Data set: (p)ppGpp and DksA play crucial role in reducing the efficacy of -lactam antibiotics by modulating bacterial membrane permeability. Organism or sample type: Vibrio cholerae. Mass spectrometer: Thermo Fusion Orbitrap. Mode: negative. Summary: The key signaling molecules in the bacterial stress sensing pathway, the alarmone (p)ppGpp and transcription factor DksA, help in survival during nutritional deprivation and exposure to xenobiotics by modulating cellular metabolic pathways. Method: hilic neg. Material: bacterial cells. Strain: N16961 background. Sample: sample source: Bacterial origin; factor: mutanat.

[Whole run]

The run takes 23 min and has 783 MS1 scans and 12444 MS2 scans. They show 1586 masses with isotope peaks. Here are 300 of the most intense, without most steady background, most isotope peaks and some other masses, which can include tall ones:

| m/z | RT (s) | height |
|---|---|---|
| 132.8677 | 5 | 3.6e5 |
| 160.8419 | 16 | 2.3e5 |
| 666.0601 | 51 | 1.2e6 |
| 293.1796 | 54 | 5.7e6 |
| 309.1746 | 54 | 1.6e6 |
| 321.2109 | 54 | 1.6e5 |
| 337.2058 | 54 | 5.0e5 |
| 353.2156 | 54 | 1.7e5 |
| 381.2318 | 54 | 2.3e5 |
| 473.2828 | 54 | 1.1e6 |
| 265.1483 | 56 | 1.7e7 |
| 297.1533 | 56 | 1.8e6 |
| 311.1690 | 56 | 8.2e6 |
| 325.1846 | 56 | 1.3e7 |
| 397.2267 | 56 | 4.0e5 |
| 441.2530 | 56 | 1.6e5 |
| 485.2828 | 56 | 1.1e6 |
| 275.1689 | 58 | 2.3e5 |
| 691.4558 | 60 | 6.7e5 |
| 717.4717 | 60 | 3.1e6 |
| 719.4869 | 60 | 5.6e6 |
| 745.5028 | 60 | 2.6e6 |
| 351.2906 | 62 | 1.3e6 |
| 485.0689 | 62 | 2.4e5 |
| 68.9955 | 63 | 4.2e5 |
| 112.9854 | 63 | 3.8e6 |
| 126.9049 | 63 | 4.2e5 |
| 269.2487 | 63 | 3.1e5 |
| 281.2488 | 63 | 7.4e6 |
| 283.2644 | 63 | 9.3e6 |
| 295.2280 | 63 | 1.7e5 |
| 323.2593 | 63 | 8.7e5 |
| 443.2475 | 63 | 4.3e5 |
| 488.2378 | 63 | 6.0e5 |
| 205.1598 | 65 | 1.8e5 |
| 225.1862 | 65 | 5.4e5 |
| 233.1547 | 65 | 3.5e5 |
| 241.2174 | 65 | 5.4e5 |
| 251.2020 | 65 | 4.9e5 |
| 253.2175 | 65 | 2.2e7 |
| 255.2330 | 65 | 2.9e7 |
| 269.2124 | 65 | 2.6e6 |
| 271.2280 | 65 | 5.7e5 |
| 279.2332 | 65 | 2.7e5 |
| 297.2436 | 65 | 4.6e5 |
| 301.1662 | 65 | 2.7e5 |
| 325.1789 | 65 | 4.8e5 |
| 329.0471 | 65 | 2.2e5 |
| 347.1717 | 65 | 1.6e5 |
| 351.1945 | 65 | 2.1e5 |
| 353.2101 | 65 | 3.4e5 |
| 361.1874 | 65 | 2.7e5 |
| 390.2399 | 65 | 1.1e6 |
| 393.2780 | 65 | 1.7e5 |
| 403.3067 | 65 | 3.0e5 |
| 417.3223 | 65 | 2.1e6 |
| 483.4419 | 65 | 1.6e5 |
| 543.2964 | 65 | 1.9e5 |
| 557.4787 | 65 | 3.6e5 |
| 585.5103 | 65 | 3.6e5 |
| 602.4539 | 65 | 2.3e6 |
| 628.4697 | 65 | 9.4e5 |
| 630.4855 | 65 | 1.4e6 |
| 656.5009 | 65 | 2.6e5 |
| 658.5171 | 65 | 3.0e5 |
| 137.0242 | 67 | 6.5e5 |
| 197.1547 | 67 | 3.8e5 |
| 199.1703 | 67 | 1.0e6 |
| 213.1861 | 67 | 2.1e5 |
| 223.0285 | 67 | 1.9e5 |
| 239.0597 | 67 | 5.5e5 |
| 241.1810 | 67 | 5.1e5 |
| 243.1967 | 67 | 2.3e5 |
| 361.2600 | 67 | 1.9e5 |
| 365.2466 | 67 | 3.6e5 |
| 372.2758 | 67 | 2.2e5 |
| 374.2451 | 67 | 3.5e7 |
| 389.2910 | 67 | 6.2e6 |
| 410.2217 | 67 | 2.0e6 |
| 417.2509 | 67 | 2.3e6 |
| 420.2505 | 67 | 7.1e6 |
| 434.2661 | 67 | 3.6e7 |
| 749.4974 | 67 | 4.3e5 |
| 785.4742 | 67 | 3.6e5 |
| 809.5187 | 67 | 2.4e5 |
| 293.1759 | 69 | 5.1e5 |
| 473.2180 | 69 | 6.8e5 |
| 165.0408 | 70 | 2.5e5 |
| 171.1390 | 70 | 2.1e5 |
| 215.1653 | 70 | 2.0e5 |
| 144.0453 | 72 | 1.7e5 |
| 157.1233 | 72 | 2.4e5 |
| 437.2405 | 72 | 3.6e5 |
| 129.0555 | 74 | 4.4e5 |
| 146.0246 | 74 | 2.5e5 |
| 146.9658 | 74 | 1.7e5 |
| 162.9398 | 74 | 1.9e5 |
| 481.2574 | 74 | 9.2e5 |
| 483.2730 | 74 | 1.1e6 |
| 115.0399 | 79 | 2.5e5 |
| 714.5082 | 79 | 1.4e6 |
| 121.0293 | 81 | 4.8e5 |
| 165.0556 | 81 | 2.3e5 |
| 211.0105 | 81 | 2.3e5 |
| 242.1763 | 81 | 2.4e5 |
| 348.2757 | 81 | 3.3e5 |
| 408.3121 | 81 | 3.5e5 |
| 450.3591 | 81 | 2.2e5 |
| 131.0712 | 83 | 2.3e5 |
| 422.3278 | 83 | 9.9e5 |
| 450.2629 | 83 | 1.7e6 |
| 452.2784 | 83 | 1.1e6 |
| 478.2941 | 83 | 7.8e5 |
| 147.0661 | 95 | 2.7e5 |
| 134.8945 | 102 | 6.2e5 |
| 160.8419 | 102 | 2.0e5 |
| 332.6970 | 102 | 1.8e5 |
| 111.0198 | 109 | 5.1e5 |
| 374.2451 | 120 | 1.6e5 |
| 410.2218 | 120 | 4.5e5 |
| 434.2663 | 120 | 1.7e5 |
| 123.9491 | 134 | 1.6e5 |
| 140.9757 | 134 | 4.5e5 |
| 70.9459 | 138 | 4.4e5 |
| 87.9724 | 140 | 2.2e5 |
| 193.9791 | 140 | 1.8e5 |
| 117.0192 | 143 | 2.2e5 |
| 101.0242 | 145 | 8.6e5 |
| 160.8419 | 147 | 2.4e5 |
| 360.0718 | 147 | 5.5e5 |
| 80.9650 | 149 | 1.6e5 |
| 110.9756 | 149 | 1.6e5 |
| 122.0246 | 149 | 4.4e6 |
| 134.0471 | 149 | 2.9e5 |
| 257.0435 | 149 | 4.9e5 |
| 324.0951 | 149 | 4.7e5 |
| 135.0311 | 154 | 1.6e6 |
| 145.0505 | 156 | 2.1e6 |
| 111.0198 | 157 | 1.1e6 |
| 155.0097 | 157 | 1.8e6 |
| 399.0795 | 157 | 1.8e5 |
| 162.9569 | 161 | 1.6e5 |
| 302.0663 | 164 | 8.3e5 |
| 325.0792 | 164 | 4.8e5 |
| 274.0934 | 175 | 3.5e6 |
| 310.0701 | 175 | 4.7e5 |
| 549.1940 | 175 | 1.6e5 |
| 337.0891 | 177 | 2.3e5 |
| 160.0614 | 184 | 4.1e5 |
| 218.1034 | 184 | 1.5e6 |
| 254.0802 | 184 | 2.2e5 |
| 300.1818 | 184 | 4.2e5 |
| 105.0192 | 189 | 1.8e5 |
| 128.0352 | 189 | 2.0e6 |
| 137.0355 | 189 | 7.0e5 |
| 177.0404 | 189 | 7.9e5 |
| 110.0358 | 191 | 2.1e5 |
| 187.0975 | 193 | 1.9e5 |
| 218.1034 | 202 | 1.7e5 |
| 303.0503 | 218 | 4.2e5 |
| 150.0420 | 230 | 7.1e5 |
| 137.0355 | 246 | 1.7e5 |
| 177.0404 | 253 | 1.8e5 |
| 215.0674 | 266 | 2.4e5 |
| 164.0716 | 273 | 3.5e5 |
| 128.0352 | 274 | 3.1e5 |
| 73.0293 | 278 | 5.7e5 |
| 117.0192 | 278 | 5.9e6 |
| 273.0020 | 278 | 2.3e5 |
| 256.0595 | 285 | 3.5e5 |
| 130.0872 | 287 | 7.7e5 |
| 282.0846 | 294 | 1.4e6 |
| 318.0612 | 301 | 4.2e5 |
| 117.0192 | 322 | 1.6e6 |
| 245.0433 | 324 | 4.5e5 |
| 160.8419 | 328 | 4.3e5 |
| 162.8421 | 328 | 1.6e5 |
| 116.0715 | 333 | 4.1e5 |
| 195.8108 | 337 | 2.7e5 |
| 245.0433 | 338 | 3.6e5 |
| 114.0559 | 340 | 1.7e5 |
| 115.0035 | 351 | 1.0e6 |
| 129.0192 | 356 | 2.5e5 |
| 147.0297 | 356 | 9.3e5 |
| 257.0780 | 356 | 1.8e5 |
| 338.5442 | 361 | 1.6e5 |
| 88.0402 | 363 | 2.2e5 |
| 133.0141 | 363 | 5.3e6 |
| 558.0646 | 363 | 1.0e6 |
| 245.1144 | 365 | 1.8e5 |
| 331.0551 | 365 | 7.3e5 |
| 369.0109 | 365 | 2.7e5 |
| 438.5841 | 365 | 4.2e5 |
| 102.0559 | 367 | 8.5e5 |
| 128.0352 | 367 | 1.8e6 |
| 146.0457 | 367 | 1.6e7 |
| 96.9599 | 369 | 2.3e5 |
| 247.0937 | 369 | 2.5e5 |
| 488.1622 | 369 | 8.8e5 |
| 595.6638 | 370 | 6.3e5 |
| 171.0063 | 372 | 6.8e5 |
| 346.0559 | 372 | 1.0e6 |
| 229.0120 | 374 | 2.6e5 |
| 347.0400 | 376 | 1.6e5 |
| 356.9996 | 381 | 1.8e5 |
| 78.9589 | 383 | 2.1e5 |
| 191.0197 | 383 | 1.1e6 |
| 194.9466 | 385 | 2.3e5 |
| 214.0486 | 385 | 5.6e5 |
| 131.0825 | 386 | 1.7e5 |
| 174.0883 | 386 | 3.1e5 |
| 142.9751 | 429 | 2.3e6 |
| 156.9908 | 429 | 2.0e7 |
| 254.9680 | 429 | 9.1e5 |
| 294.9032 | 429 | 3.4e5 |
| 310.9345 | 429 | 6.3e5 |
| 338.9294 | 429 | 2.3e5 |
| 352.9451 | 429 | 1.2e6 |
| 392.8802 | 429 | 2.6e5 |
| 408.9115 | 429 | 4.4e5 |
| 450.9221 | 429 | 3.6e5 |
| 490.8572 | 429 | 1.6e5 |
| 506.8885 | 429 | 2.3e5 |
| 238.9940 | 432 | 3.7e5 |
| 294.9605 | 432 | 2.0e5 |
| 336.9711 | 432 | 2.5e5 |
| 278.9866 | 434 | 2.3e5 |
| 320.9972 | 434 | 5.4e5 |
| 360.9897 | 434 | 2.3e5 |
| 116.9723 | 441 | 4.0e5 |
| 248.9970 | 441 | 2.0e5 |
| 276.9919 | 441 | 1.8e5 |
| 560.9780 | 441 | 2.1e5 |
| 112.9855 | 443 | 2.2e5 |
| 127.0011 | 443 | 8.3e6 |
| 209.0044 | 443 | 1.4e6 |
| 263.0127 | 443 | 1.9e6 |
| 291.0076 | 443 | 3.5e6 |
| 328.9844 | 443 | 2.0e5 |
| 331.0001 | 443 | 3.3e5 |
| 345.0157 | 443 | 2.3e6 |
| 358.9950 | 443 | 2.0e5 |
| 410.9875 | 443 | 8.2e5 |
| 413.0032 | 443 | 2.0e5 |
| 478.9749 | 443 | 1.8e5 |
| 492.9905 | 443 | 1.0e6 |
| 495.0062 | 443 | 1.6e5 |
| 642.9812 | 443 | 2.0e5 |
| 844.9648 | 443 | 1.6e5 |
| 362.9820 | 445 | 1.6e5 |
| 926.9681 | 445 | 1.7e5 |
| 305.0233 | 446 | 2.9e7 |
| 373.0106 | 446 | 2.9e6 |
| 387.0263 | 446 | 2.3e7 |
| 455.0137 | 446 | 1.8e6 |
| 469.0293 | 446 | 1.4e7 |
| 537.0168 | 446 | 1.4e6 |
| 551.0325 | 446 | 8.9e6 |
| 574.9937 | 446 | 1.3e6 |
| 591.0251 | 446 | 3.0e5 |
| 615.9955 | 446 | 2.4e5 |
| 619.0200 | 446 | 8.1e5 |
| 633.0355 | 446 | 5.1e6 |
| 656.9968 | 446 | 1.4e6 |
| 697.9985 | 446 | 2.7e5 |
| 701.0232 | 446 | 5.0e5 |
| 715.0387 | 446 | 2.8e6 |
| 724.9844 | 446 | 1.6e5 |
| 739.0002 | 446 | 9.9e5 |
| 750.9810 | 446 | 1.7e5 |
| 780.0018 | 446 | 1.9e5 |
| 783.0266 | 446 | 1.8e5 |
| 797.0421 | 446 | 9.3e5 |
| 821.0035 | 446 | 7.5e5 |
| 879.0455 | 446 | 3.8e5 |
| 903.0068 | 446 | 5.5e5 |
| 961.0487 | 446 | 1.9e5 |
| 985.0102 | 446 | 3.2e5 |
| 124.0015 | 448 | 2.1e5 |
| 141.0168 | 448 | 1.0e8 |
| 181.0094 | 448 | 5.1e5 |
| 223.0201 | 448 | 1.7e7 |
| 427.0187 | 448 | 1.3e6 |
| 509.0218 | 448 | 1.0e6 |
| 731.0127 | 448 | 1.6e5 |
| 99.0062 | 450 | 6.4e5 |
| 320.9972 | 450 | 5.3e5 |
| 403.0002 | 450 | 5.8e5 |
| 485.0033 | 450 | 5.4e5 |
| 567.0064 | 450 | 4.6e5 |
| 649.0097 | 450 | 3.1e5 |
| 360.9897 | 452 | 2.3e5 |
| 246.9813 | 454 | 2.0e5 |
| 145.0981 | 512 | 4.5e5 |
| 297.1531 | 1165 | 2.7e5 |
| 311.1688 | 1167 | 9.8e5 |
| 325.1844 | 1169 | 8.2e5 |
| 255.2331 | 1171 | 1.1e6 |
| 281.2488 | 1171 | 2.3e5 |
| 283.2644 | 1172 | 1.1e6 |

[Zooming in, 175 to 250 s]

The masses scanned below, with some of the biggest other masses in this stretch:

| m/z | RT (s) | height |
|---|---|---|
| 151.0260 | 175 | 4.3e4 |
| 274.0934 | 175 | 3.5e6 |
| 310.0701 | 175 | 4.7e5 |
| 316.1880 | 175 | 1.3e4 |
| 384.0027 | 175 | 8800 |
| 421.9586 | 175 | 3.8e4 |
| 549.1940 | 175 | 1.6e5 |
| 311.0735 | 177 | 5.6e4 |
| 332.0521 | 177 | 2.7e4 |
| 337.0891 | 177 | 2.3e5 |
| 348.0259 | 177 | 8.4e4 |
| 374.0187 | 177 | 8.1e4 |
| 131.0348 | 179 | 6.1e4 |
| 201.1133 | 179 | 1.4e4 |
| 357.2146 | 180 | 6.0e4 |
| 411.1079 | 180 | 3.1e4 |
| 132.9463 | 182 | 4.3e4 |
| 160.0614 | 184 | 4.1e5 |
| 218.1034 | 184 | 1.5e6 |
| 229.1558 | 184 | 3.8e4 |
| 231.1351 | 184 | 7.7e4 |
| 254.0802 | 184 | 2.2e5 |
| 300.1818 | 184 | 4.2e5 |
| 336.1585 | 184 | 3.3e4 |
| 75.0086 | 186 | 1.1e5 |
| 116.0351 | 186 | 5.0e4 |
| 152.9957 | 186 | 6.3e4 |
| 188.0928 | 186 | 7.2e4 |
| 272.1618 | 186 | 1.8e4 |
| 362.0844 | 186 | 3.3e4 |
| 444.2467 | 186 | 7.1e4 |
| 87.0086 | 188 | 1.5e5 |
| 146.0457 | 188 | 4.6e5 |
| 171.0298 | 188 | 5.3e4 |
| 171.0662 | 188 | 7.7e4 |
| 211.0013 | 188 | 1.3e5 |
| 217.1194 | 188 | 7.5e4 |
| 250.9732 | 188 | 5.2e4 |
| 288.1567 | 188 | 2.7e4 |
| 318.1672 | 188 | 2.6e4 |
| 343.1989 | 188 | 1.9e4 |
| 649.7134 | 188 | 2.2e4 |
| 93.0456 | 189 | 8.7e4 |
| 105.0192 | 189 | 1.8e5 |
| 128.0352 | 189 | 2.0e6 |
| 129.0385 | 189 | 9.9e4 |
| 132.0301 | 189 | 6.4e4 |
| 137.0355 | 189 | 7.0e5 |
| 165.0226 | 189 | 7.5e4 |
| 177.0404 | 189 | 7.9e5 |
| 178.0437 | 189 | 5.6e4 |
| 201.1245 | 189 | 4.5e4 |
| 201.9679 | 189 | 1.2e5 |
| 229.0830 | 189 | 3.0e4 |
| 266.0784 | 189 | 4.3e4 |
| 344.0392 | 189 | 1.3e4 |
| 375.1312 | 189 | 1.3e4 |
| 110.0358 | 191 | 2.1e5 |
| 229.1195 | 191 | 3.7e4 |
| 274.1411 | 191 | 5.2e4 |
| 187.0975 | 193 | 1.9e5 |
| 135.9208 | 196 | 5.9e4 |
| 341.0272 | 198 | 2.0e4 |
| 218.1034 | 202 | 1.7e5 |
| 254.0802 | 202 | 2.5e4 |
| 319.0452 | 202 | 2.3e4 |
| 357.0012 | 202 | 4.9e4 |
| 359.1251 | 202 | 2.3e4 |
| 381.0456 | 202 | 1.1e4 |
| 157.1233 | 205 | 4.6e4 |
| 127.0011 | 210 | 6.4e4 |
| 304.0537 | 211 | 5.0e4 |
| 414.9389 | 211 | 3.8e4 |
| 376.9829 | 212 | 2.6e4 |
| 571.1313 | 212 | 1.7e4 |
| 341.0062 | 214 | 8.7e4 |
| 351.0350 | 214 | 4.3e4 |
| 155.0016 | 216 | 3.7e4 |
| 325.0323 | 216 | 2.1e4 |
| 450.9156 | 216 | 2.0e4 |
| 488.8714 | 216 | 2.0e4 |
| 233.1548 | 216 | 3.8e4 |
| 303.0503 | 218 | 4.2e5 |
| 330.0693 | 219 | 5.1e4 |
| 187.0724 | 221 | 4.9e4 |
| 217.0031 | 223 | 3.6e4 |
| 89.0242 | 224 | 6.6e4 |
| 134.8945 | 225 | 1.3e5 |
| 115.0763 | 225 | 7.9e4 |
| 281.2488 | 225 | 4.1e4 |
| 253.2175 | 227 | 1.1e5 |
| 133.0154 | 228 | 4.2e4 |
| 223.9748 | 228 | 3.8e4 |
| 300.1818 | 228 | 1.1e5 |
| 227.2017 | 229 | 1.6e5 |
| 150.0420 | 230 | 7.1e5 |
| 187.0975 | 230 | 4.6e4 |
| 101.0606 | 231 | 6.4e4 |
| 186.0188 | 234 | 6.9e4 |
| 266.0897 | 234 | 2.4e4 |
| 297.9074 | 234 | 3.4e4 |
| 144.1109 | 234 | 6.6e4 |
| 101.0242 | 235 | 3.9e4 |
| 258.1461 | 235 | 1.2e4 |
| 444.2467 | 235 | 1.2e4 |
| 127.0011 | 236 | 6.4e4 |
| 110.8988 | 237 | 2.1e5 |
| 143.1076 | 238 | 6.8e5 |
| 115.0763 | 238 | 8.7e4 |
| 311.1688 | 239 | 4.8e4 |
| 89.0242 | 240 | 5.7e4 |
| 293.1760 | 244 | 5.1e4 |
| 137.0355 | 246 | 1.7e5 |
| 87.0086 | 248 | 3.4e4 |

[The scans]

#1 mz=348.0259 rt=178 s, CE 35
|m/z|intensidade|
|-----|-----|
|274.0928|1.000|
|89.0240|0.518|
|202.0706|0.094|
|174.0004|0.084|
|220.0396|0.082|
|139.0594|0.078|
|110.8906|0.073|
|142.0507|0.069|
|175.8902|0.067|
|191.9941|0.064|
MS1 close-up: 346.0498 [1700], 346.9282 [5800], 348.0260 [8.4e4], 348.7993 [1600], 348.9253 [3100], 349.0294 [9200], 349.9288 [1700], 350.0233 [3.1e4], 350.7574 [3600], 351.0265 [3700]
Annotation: No confident formula. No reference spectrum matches.

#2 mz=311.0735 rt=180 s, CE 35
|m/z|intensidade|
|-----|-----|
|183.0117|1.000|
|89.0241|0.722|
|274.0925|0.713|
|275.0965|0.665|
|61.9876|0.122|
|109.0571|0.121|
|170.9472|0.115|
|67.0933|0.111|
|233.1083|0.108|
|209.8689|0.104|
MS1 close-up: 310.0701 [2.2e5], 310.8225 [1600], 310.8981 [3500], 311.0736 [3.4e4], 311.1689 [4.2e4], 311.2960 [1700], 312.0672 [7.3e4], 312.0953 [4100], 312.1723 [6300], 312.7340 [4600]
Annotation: Tentative composition C11H17ClNO7-. What was isolated is the M+1 isotope of that ion. The spectrum may be mixed.

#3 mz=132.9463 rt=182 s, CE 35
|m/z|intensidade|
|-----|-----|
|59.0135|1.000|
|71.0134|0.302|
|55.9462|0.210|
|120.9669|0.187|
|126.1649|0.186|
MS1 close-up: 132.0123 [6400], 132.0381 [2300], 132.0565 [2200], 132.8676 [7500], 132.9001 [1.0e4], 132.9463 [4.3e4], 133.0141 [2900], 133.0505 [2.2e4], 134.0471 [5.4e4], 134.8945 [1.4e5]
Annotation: No confident formula. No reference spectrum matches. The spectrum may be mixed.

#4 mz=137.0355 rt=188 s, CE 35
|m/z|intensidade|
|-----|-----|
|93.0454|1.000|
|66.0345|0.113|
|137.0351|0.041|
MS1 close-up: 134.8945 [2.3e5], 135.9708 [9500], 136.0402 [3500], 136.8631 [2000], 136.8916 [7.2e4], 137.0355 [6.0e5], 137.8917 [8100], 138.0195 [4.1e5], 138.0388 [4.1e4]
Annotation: C6H5N2O2-; most likely C6H6N2O2 as [M-H]-. No structure assigned. Confidence 0.89.
Annotated peaks:
  66.0345: C4H4N- (C2HNO2 lost)
  93.0454: C5H5N2- (CO2 lost)
  137.0351: C6H5N2O2- precursor
Chance of each structure for C6H6N2O2 [M-H]-:
  2-aminonicotinic acid, Nc1ncccc1C(=O)O (25%)
  Urocanic acid, O=C(O)C=Cc1cnc[nH]1 (7%)
  6-aminonicotinic acid, Nc1ccc(C(=O)O)cn1 (3%)
  other (65%)

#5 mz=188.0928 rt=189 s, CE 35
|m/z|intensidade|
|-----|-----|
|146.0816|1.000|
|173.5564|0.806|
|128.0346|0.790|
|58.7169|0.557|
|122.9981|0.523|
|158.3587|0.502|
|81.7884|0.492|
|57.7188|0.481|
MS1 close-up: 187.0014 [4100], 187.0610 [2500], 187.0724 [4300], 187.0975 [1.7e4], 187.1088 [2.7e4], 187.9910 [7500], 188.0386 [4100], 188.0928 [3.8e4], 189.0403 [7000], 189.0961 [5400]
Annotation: C8H14NO4-; most likely C8H15NO4 as [M-H]-. No structure assigned. Much of the strong signal is not assigned to this ion.

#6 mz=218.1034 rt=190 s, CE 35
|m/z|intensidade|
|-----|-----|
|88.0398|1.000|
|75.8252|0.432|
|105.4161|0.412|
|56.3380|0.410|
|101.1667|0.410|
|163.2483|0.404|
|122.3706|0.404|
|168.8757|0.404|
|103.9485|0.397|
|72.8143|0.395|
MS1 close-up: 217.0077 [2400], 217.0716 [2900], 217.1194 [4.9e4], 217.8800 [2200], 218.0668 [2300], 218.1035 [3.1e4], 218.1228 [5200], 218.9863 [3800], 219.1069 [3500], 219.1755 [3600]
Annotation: Composition C9H16NO5-; not identified further. Much of the strong signal is not assigned to this ion.

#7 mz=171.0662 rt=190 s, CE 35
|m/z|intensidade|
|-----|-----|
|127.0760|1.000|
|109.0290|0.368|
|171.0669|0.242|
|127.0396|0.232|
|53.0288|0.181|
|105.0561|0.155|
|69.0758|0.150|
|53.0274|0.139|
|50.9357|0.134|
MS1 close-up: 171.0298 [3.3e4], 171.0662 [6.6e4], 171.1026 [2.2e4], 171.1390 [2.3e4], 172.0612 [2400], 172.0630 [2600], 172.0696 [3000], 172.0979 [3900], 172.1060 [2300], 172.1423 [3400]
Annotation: C8H11O4-; most likely C8H12O4 as [M-H]-. No structure assigned. Confidence 0.90. The spectrum may be mixed.
Annotated peaks:
  105.0561: C4H9O3- (C4H2O lost)
  109.0290: C6H5O2- (C2H6O2 lost)
  127.0396: C6H7O3- (C2H4O lost)
  127.0760: C7H11O2- (CO2 lost)
  171.0669: C8H11O4- precursor

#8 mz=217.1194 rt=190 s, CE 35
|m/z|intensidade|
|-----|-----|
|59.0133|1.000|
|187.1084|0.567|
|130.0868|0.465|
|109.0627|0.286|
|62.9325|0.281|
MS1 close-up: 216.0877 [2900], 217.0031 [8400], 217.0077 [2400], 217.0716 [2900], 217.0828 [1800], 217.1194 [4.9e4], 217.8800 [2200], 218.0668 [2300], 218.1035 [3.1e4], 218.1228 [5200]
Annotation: C9H17N2O4-; most likely C9H18N2O4 as [M-H]-. No structure assigned. Confidence 0.78.
Annotated peaks:
  59.0133: C2H3O2-
  130.0868: C6H12NO2- (C3H5NO2 lost)
  187.1084: C8H15N2O3- (CH2O lost)
Chance of each structure for C9H18N2O4 [M-H]-:
  Serylleucine, CC(C)CC(NC(=O)C(N)CO)C(=O)O (18%)
  Ser-Ile, CCC(C)C(NC(=O)C(N)CO)C(=O)O (4%)
  other (78%)

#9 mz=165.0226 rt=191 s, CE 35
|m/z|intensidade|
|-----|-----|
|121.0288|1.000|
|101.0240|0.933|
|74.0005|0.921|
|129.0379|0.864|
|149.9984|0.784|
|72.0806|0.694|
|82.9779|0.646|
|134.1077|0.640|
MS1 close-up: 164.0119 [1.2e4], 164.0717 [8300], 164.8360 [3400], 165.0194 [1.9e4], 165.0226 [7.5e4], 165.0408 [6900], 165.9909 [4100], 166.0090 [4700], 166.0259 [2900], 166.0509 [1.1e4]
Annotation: Composition C5H9O4S-; not identified further. This scan alone may not settle the call.

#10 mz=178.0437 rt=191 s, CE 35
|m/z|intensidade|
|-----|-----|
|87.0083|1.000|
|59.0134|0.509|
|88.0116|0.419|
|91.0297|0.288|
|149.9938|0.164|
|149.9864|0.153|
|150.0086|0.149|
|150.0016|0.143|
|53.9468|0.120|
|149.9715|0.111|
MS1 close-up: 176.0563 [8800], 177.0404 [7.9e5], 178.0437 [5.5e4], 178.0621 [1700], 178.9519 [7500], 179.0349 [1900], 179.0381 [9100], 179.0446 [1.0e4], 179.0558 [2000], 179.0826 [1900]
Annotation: Composition C6H9O6-; not identified further. What was isolated is the M+1 isotope of that ion.

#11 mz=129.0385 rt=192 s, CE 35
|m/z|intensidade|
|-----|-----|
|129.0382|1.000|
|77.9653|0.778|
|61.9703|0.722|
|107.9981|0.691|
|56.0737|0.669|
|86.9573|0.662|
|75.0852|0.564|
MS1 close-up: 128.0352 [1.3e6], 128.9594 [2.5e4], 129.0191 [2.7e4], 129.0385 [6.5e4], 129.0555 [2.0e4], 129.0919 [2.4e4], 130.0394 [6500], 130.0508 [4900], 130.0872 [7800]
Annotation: Tentative composition C5H6NO3-. What was isolated is the M+1 isotope of that ion. The spectrum may be mixed.

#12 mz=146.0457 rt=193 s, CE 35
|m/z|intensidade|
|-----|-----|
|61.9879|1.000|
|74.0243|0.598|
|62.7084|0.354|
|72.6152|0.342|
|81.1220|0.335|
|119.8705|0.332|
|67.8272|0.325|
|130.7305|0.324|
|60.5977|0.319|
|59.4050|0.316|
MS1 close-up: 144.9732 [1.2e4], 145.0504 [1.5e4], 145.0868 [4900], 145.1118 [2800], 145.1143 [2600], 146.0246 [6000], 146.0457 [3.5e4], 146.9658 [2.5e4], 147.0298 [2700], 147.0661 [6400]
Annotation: Tentative composition C5H8NO4-. Much of the strong signal is not assigned to this ion.

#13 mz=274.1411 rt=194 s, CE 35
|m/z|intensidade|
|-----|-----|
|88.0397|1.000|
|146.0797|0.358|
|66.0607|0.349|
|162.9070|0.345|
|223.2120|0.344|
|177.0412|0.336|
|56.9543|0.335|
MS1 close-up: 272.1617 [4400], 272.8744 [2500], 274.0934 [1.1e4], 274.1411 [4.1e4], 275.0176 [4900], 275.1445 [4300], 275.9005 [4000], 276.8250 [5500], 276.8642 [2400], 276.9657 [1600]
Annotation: Composition C11H20N3O5-; not identified further. This scan alone may not settle the call. Much of the strong signal is not assigned to this ion.

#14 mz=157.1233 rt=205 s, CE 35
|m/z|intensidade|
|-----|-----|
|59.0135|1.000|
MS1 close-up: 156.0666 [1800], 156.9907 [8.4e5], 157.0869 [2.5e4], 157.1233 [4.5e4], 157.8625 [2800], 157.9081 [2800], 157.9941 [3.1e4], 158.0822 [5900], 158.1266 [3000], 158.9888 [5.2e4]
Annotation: Tentative composition C9H17O2-. May be an in-source fragment. Confidence 0.89. The spectrum may be mixed.
Annotated peaks:
  59.0135: C2H3O2- (C7H14 lost)

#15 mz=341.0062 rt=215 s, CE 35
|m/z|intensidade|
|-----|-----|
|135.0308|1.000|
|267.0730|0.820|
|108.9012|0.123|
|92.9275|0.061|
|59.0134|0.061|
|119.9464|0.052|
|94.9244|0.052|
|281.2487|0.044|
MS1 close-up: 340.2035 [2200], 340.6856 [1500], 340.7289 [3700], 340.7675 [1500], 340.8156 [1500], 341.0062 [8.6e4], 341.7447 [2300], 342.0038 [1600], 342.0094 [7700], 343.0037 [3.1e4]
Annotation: No confident formula. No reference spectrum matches.

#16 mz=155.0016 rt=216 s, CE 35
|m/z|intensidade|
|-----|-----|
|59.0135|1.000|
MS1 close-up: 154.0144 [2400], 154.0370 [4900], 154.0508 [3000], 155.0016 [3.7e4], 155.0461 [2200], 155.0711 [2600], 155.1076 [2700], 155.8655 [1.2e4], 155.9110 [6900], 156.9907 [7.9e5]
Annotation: Tentative composition C3H7O5S-. This spectrum alone may not be enough to confirm it. Confidence 0.73.
Annotated peaks:
  59.0135: C2H3O2- (CH4O3S lost)
Chance of each structure for C3H8O5S [M-H]-:
  LLQ, O=S(=O)(O)CC(O)CO (39%)
  other (61%)

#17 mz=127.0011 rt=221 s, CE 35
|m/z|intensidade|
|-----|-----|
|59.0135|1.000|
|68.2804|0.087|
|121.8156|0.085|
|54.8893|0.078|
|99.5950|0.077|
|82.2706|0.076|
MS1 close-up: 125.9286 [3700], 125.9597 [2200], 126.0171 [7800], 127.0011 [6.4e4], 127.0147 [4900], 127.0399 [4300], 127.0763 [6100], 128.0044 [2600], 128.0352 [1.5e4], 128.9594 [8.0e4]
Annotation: Tentatively Glyceric acid, O=C(O)C(O)CO (C3H6O4, [M+Na-2H]-). This ion alone may not settle the call. Confidence 0.65.
Annotated peaks:
  59.0135: C2H3O2- (CHNaO2 lost)

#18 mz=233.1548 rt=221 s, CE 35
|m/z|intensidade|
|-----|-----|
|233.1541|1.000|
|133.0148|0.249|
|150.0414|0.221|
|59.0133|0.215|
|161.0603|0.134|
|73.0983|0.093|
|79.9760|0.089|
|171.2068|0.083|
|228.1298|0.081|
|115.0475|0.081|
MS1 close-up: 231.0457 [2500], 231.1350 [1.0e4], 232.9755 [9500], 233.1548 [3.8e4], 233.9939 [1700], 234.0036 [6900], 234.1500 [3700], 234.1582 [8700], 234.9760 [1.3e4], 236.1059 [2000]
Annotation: Composition C15H21O2-; not identified further. This scan alone may not settle the call.

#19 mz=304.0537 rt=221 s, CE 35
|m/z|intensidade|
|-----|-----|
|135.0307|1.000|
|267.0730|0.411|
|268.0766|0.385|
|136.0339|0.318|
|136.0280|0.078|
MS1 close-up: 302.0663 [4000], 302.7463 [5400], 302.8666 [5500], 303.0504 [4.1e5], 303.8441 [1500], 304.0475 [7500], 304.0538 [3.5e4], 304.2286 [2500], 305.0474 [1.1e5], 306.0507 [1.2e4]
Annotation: C10H12ClN4O5-; most likely C10H13ClN4O5 as [M-H]-. No structure assigned. What was isolated is the M+1 isotope of that ion. Confidence 0.83.

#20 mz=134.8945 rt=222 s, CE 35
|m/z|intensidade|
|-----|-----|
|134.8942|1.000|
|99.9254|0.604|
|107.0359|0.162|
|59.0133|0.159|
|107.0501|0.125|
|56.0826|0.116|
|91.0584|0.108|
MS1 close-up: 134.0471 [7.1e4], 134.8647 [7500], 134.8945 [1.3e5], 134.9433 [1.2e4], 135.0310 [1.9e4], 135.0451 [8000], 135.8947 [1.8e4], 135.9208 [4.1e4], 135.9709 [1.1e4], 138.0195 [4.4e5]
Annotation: No confident formula. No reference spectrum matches.

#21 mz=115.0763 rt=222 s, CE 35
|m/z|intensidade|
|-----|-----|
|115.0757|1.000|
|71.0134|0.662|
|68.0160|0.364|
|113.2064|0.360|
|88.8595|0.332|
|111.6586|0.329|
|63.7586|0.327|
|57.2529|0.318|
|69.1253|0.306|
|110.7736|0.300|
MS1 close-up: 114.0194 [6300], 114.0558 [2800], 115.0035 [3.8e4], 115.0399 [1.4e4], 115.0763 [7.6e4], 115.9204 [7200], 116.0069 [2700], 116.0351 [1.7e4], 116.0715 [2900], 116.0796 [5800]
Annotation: Composition C6H11O2-; not identified further. This scan alone may not settle the call. Much of the strong signal is not assigned to this ion.

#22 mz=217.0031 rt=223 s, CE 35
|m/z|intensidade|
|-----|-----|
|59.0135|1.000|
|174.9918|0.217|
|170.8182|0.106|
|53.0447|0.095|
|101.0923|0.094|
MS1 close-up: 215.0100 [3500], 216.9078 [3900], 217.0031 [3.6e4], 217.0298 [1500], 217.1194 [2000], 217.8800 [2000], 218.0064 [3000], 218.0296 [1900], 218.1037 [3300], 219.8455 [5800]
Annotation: Mass differences fit C2H2O to 174.9918. No confident formula. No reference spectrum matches.

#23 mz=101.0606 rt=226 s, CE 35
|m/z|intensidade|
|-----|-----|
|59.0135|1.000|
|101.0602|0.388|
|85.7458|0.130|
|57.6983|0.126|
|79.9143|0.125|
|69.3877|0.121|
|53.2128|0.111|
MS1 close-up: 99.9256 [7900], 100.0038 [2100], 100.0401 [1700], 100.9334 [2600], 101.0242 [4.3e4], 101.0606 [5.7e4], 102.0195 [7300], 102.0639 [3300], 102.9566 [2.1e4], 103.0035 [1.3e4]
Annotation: C5H9O2-; most likely C5H10O2 as [M-H]-. No structure assigned. This scan alone may not settle the call. Confidence 0.89.
Annotated peaks:
  59.0135: C2H3O2- (C3H6 lost)
  101.0602: C5H9O2- precursor

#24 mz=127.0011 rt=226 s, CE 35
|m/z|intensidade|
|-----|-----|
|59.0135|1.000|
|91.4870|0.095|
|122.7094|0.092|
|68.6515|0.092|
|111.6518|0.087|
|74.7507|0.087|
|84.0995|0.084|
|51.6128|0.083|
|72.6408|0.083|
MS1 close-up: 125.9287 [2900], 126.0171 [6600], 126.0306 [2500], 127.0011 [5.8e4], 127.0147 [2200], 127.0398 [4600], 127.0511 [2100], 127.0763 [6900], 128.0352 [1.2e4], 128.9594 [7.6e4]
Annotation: Tentative composition C3H4NaO4-. This ion alone may not settle the call. Confidence 0.76.
Annotated peaks:
  59.0135: C2H3O2- (CHNaO2 lost)

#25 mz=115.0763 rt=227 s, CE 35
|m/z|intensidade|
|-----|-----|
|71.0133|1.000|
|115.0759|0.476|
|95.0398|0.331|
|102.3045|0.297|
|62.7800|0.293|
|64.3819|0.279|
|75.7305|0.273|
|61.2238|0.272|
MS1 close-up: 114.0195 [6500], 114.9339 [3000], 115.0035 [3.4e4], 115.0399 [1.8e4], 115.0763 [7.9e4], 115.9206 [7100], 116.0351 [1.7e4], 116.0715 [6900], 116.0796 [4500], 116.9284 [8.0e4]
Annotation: Composition C6H11O2-; not identified further. This scan alone may not settle the call. Much of the strong signal is not assigned to this ion.

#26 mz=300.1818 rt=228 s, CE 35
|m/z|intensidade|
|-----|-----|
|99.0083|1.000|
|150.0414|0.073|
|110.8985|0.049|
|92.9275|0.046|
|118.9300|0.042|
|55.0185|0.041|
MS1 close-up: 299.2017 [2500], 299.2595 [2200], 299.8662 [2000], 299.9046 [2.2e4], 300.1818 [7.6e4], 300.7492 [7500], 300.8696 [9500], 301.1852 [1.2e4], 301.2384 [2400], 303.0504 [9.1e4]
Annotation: Tentative composition C15H26NO5-. This scan alone may not settle the call. Confidence 0.82.
Annotated peaks:
  55.0185: C3H3O-
  99.0083: C4H3O3-

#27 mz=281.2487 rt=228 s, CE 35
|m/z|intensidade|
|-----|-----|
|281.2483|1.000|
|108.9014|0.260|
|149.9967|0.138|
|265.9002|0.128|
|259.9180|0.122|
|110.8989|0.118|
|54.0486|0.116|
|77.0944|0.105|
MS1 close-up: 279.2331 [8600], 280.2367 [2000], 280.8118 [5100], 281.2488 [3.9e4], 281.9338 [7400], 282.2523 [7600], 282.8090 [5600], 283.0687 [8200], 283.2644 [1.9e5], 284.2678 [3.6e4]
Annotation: Tentative composition C18H33O2-.

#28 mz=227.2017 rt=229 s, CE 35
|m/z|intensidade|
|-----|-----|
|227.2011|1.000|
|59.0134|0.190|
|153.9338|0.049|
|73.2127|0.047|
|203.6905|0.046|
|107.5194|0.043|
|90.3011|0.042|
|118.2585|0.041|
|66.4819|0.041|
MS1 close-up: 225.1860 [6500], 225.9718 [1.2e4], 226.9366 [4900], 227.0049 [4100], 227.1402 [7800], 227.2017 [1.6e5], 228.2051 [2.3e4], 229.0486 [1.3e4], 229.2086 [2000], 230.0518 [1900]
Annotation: Composition C14H27O2-; not identified further. This scan alone may not settle the call.

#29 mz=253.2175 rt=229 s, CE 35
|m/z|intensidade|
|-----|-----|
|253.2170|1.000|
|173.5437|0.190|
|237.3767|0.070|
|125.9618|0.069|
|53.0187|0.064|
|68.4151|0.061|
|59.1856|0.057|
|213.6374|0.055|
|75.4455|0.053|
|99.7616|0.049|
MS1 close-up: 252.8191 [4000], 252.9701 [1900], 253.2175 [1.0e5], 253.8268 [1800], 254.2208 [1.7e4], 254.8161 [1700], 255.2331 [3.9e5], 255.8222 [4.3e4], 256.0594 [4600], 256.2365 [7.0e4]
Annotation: Tentative composition C16H29O2-. This scan alone may not settle the call.

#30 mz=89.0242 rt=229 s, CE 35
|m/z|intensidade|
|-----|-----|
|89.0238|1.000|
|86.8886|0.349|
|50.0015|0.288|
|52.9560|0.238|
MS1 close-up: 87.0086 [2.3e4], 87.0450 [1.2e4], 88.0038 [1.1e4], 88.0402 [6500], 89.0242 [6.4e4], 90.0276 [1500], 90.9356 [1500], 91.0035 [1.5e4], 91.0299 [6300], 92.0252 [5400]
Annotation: Tentative composition C3H5O3-. May be an in-source fragment.

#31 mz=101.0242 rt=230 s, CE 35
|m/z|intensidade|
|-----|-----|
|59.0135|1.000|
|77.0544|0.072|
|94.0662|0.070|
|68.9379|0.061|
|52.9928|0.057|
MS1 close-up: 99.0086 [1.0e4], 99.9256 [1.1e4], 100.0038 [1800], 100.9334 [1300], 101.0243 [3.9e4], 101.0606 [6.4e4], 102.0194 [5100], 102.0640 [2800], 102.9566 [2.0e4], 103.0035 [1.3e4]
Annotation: Tentative composition C4H5O3-. Confidence 0.64. The spectrum may be mixed.
Annotated peaks:
  59.0135: C2H3O2- (C2H2O lost)
Chance of each structure for C4H6O3 [M-H]-:
  Acetic anhydride, CC(=O)OC(C)=O (25%)
  other (75%)

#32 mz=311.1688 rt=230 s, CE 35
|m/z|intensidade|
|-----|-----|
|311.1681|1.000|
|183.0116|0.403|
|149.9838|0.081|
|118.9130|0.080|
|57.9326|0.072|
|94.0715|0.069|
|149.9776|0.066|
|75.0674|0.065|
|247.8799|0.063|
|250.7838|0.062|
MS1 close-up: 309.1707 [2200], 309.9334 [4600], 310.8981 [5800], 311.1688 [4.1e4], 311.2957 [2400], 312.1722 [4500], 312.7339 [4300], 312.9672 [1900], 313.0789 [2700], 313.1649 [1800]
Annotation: Composition C17H27O3S-; not identified further. This scan alone may not settle the call.

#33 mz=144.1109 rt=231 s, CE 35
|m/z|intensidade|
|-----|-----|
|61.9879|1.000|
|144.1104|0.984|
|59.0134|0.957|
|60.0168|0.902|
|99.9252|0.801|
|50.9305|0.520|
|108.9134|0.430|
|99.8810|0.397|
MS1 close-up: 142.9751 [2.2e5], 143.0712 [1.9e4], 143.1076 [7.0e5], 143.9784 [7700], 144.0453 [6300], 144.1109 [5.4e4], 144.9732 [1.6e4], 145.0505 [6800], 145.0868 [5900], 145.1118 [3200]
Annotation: Tentative composition C8H15O2-. What was isolated is the M+1 isotope of that ion.

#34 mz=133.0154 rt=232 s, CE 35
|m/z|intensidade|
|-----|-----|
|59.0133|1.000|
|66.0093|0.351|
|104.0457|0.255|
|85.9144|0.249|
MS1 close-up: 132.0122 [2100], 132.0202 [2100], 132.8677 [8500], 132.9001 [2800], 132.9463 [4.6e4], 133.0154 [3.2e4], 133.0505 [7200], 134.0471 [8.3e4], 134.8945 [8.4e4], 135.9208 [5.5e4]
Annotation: Composition C5HN4O-; not identified further. This scan alone may not settle the call. The spectrum may be mixed.

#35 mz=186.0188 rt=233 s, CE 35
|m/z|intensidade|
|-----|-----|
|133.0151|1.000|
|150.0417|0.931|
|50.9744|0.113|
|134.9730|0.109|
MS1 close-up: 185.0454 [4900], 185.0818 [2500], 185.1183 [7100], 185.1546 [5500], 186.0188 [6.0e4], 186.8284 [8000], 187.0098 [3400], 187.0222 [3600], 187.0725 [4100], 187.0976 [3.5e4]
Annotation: C5H5ClN5O-; most likely C5H6ClN5O as [M-H]-. No structure assigned. Confidence 0.80.
Annotated peaks:
  150.0417: C5H4N5O- (HCl lost)

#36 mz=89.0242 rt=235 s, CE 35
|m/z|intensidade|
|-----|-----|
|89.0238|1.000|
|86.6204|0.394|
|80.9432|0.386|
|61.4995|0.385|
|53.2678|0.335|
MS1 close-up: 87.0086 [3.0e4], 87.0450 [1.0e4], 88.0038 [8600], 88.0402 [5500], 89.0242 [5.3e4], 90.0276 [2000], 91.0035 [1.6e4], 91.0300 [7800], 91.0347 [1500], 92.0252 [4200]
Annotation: Composition C3H5O3-; not identified further. May be an in-source fragment. Much of the strong signal is not assigned to this ion.

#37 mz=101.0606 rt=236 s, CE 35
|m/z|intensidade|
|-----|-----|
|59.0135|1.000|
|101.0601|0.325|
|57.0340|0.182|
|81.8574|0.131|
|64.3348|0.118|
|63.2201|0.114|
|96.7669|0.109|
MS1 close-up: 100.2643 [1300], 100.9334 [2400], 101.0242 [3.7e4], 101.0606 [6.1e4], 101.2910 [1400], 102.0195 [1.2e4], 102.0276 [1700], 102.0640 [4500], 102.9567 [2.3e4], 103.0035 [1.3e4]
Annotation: C5H9O2-; most likely C5H10O2 as [M-H]-. No structure assigned. Confidence 0.75.
Annotated peaks:
  57.0340: C3H5O- (C2H4O lost)
  59.0135: C2H3O2- (C3H6 lost)
  101.0601: C5H9O2- precursor
Chance of each structure for C5H10O2 [M-H]-:
  Propyl acetate, CCCOC(C)=O (18%)
  Isopropyl acetate, CC(=O)OC(C)C (11%)
  Methyl isobutyrate, COC(=O)C(C)C (5%)
  isovalerate, CC(C)CC(=O)O (5%)
  pent-4-ene-2,2-diol, C=CCC(C)(O)O (4%)
  other (57%)

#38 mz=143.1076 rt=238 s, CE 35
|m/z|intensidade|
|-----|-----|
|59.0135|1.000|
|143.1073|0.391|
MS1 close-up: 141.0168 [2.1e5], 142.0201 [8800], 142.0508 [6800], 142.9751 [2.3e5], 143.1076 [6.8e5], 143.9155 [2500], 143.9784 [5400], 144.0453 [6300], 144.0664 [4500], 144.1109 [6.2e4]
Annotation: C8H15O2-; most likely C8H16O2 as [M-H]-. No structure assigned. Confidence 0.77.
Annotated peaks:
  59.0135: C2H3O2- (C6H12 lost)
  143.1073: C8H15O2- precursor
Chance of each structure for C8H16O2 [M-H]-:
  Hexyl acetate, CCCCCCOC(C)=O (25%)
  other (75%)

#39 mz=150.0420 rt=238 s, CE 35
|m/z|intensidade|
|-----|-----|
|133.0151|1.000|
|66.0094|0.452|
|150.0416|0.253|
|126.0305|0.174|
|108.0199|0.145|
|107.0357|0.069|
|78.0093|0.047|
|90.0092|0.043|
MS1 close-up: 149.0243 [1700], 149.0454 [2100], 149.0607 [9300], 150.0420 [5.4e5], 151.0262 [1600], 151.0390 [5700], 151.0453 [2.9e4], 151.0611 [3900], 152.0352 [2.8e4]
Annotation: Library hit: guanine; C5H5N5O; [M-H]-; Nc1nc2nc[nH]c2c(=O)[nH]1.
Annotated peaks:
  78.0093: C3N3- (C2H4N2O lost)
  90.0092: C4N3- (CH4N2O lost)
  107.0357: C4H3N4- (HNCO lost)
  108.0199: C4H2N3O- (CH2N2 lost)
  150.0416: C5H4N5O- precursor

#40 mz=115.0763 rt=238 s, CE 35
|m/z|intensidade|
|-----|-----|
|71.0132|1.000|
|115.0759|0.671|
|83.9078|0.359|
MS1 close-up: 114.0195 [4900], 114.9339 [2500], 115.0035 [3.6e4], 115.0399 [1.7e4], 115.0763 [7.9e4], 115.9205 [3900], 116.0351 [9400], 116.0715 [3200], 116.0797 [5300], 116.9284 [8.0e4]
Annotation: Composition C6H11O2-; not identified further. This scan alone may not settle the call. Confidence 0.98.
Annotated peaks:
  71.0132: C3H3O2- (C3H8 lost)
  115.0759: C6H11O2- precursor

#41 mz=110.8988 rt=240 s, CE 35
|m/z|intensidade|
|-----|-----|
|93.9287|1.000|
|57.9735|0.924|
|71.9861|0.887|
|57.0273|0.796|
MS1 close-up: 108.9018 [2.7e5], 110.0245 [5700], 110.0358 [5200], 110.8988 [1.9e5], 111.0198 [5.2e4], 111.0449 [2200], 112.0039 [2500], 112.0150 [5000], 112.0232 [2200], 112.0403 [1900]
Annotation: Reads as inorganic or metal-containing ion. Confidence 0.65.

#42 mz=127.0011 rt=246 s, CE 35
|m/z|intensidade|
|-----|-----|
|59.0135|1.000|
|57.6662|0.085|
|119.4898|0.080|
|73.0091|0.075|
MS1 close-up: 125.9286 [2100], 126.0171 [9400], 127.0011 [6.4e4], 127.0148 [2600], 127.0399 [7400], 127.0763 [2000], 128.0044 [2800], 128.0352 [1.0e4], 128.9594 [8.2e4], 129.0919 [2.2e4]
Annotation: Tentative composition C3H4NaO4-. This ion alone may not settle the call. Confidence 0.87.
Annotated peaks:
  59.0135: C2H3O2- (CHNaO2 lost)

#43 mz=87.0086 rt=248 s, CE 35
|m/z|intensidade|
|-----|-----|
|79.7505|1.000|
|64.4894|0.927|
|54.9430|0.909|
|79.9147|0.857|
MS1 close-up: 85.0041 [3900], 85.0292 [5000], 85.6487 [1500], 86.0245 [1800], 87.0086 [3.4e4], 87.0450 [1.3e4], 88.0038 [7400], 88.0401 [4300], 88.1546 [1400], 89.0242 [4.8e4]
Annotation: Tentative composition C3H3O3-. May be an in-source fragment. Much of the strong signal is not assigned to this ion.

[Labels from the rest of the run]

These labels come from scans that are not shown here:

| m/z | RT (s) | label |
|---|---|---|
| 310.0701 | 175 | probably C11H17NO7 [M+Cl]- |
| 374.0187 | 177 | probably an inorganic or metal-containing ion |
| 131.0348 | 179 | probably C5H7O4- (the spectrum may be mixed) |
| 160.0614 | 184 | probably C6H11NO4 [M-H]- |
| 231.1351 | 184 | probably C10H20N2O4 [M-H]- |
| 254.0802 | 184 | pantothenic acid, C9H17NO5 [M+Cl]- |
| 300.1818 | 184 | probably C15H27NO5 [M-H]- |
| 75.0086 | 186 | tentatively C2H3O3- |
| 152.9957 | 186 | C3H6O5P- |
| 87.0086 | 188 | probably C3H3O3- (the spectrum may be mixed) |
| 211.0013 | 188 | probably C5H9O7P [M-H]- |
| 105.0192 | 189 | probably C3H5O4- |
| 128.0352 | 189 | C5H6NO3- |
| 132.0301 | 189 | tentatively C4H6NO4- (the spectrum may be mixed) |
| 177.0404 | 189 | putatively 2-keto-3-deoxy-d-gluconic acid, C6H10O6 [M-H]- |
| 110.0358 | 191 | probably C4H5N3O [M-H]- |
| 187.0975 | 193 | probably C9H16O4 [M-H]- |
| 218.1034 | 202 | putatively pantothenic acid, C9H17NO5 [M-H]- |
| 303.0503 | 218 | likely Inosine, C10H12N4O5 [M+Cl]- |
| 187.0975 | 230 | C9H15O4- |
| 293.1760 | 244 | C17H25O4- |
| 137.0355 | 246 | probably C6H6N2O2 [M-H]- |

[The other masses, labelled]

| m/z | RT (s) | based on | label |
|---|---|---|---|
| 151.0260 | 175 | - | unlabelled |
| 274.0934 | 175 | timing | probably [M-H]- of the molecule that gives 310.0701 (C11H17NO7) |
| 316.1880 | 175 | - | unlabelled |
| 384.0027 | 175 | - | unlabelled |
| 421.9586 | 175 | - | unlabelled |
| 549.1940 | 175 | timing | probably [2M-H]- of the molecule that gives 310.0701 (C11H17NO7) |
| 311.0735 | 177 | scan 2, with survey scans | probably an isotope peak of 310.0701 |
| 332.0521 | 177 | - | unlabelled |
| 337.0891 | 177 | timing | probably [M+NO3]- of the molecule that gives 310.0701 (C11H17NO7) |
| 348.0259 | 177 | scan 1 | unlabelled |
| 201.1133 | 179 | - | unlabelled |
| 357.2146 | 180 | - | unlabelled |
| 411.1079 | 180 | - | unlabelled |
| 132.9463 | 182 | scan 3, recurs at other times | unlabelled (perhaps background, or a peak's tail) |
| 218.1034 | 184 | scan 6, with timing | probably [M-H]- of the molecule that gives 254.0802 (pantothenic acid) |
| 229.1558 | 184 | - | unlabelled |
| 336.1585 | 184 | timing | probably [M+Cl]- of the molecule that gives 300.1818 (C15H27NO5) |
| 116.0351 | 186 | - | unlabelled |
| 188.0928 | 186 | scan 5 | probably C8H15NO4 [M-H]- (the spectrum may be mixed) |
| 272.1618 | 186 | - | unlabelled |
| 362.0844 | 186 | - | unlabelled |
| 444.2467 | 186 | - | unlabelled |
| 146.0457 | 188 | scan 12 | tentatively C5H8NO4- (the spectrum may be mixed) |
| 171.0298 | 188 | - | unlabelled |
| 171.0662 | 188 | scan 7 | probably C8H12O4 [M-H]- (the spectrum may be mixed) |
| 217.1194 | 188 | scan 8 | probably C9H18N2O4 [M-H]- |
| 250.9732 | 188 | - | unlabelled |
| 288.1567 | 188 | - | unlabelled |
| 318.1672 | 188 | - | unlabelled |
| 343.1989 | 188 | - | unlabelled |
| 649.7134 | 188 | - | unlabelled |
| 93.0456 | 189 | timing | probably an in-source fragment of the molecule that gives 137.0355 (C6H6N2O2) |
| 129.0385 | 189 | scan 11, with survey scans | probably an isotope peak of 128.0352 |
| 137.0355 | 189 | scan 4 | probably C6H6N2O2 [M-H]- |
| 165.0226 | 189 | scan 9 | probably C5H9O4S- |
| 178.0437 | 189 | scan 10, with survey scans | probably an isotope peak of 177.0404 |
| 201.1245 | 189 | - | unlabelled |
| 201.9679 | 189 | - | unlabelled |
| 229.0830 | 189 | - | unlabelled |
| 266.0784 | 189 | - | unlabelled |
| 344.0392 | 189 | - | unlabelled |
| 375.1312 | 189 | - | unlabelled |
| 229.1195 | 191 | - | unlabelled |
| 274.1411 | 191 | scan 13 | probably C11H20N3O5- (the spectrum may be mixed) |
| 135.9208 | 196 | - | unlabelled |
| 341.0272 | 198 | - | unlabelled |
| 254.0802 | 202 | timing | probably [M+Cl]- of the molecule that gives 218.1034 (putatively pantothenic acid) |
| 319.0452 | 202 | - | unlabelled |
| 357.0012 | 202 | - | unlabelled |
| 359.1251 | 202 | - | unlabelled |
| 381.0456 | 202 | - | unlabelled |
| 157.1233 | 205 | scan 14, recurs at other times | tentatively C9H17O2- (the spectrum may be mixed) (perhaps background, or a peak's tail) |
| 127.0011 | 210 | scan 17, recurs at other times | tentatively Glyceric acid, C3H6O4 [M+Na-2H]- (perhaps background, or a peak's tail) |
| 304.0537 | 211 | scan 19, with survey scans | probably an isotope peak of 303.0503 |
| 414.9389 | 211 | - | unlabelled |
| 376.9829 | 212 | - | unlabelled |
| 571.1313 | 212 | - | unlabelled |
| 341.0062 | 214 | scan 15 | unlabelled |
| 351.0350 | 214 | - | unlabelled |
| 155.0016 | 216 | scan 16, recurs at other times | tentatively C3H7O5S- (perhaps background, or a peak's tail) |
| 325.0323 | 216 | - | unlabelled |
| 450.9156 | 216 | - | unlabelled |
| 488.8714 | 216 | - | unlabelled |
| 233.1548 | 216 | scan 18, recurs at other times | probably C15H21O2- (perhaps background, or a peak's tail) |
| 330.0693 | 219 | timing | probably [M+NO3]- of the molecule that gives 303.0503 (likely Inosine) |
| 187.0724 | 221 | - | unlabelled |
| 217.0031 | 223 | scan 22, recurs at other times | unlabelled (perhaps background, or a peak's tail) |
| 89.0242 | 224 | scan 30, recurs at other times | tentatively C3H5O3- (perhaps background, or a peak's tail) |
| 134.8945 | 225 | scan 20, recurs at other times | unlabelled (perhaps background, or a peak's tail) |
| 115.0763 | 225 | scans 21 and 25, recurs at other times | probably C6H11O2- (the spectrum may be mixed) (perhaps background, or a peak's tail) |
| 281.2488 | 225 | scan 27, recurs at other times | tentatively C18H33O2- (perhaps background, or a peak's tail) |
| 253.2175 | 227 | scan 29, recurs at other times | tentatively C16H29O2- (perhaps background, or a peak's tail) |
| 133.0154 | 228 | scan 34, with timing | C5HN4O-, probably an in-source fragment of the molecule that gives 150.0420 (putatively guanine) |
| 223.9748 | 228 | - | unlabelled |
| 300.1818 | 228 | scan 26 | tentatively C15H26NO5- |
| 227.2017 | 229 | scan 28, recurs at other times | probably C14H27O2- (perhaps background, or a peak's tail) |
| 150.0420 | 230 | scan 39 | putatively guanine, C5H5N5O [M-H]- |
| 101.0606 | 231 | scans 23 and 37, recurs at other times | probably C5H10O2 [M-H]- (perhaps background, or a peak's tail) |
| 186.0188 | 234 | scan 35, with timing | probably [M+Cl]- of the molecule that gives 150.0420 (putatively guanine) |
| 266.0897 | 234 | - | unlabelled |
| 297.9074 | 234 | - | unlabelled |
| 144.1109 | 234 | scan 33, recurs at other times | perhaps an isotope peak of C8H15O2- (perhaps background, or a peak's tail) |
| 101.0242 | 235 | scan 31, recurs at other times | tentatively C4H5O3- (the spectrum may be mixed) (perhaps background, or a peak's tail) |
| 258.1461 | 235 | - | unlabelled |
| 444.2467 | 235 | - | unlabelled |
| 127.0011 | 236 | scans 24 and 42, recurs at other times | tentatively C3H4NaO4- (perhaps background, or a peak's tail) |
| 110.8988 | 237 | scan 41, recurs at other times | probably an inorganic or metal-containing ion (perhaps background, or a peak's tail) |
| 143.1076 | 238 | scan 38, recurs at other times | probably C8H16O2 [M-H]- (perhaps background, or a peak's tail) |
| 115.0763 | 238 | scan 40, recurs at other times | probably C6H11O2- (perhaps background, or a peak's tail) |
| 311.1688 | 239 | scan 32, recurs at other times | probably C17H27O3S- (perhaps background, or a peak's tail) |
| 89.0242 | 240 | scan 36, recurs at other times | probably C3H5O3- (the spectrum may be mixed) (perhaps background, or a peak's tail) |
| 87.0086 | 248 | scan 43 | tentatively C3H3O3- (the spectrum may be mixed) |

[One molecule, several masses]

- At 175 s, 4 masses probably come from one molecule, C11H17NO7: 310.0701 [M+Cl]-, 274.0934 [M-H]-, 337.0891 [M+NO3]- and 549.1940 [2M-H]-.
- At 184 s, 2 masses probably come from one molecule, pantothenic acid (C9H17NO5): 254.0802 [M+Cl]- and 218.1034 [M-H]-.
- At 184 s, 2 masses probably come from one molecule, C15H27NO5: 300.1818 [M-H]- and 336.1585 [M+Cl]-.
- At 189 s, 2 masses probably come from one molecule, C6H6N2O2: 137.0355 [M-H]- and 93.0456 fragment.
- At 202 s, 2 masses probably come from one molecule, putatively pantothenic acid (C9H17NO5): 218.1034 [M-H]- and 254.0802 [M+Cl]-.
- At 218 s, 2 masses probably come from one molecule, likely Inosine (C10H12N4O5): 303.0503 [M+Cl]- and 330.0693 [M+NO3]-.
- At 230 s, 3 masses probably come from one molecule, putatively guanine (C5H5N5O): 150.0420 [M-H]-, 186.0188 [M+Cl]- and 133.0154 fragment.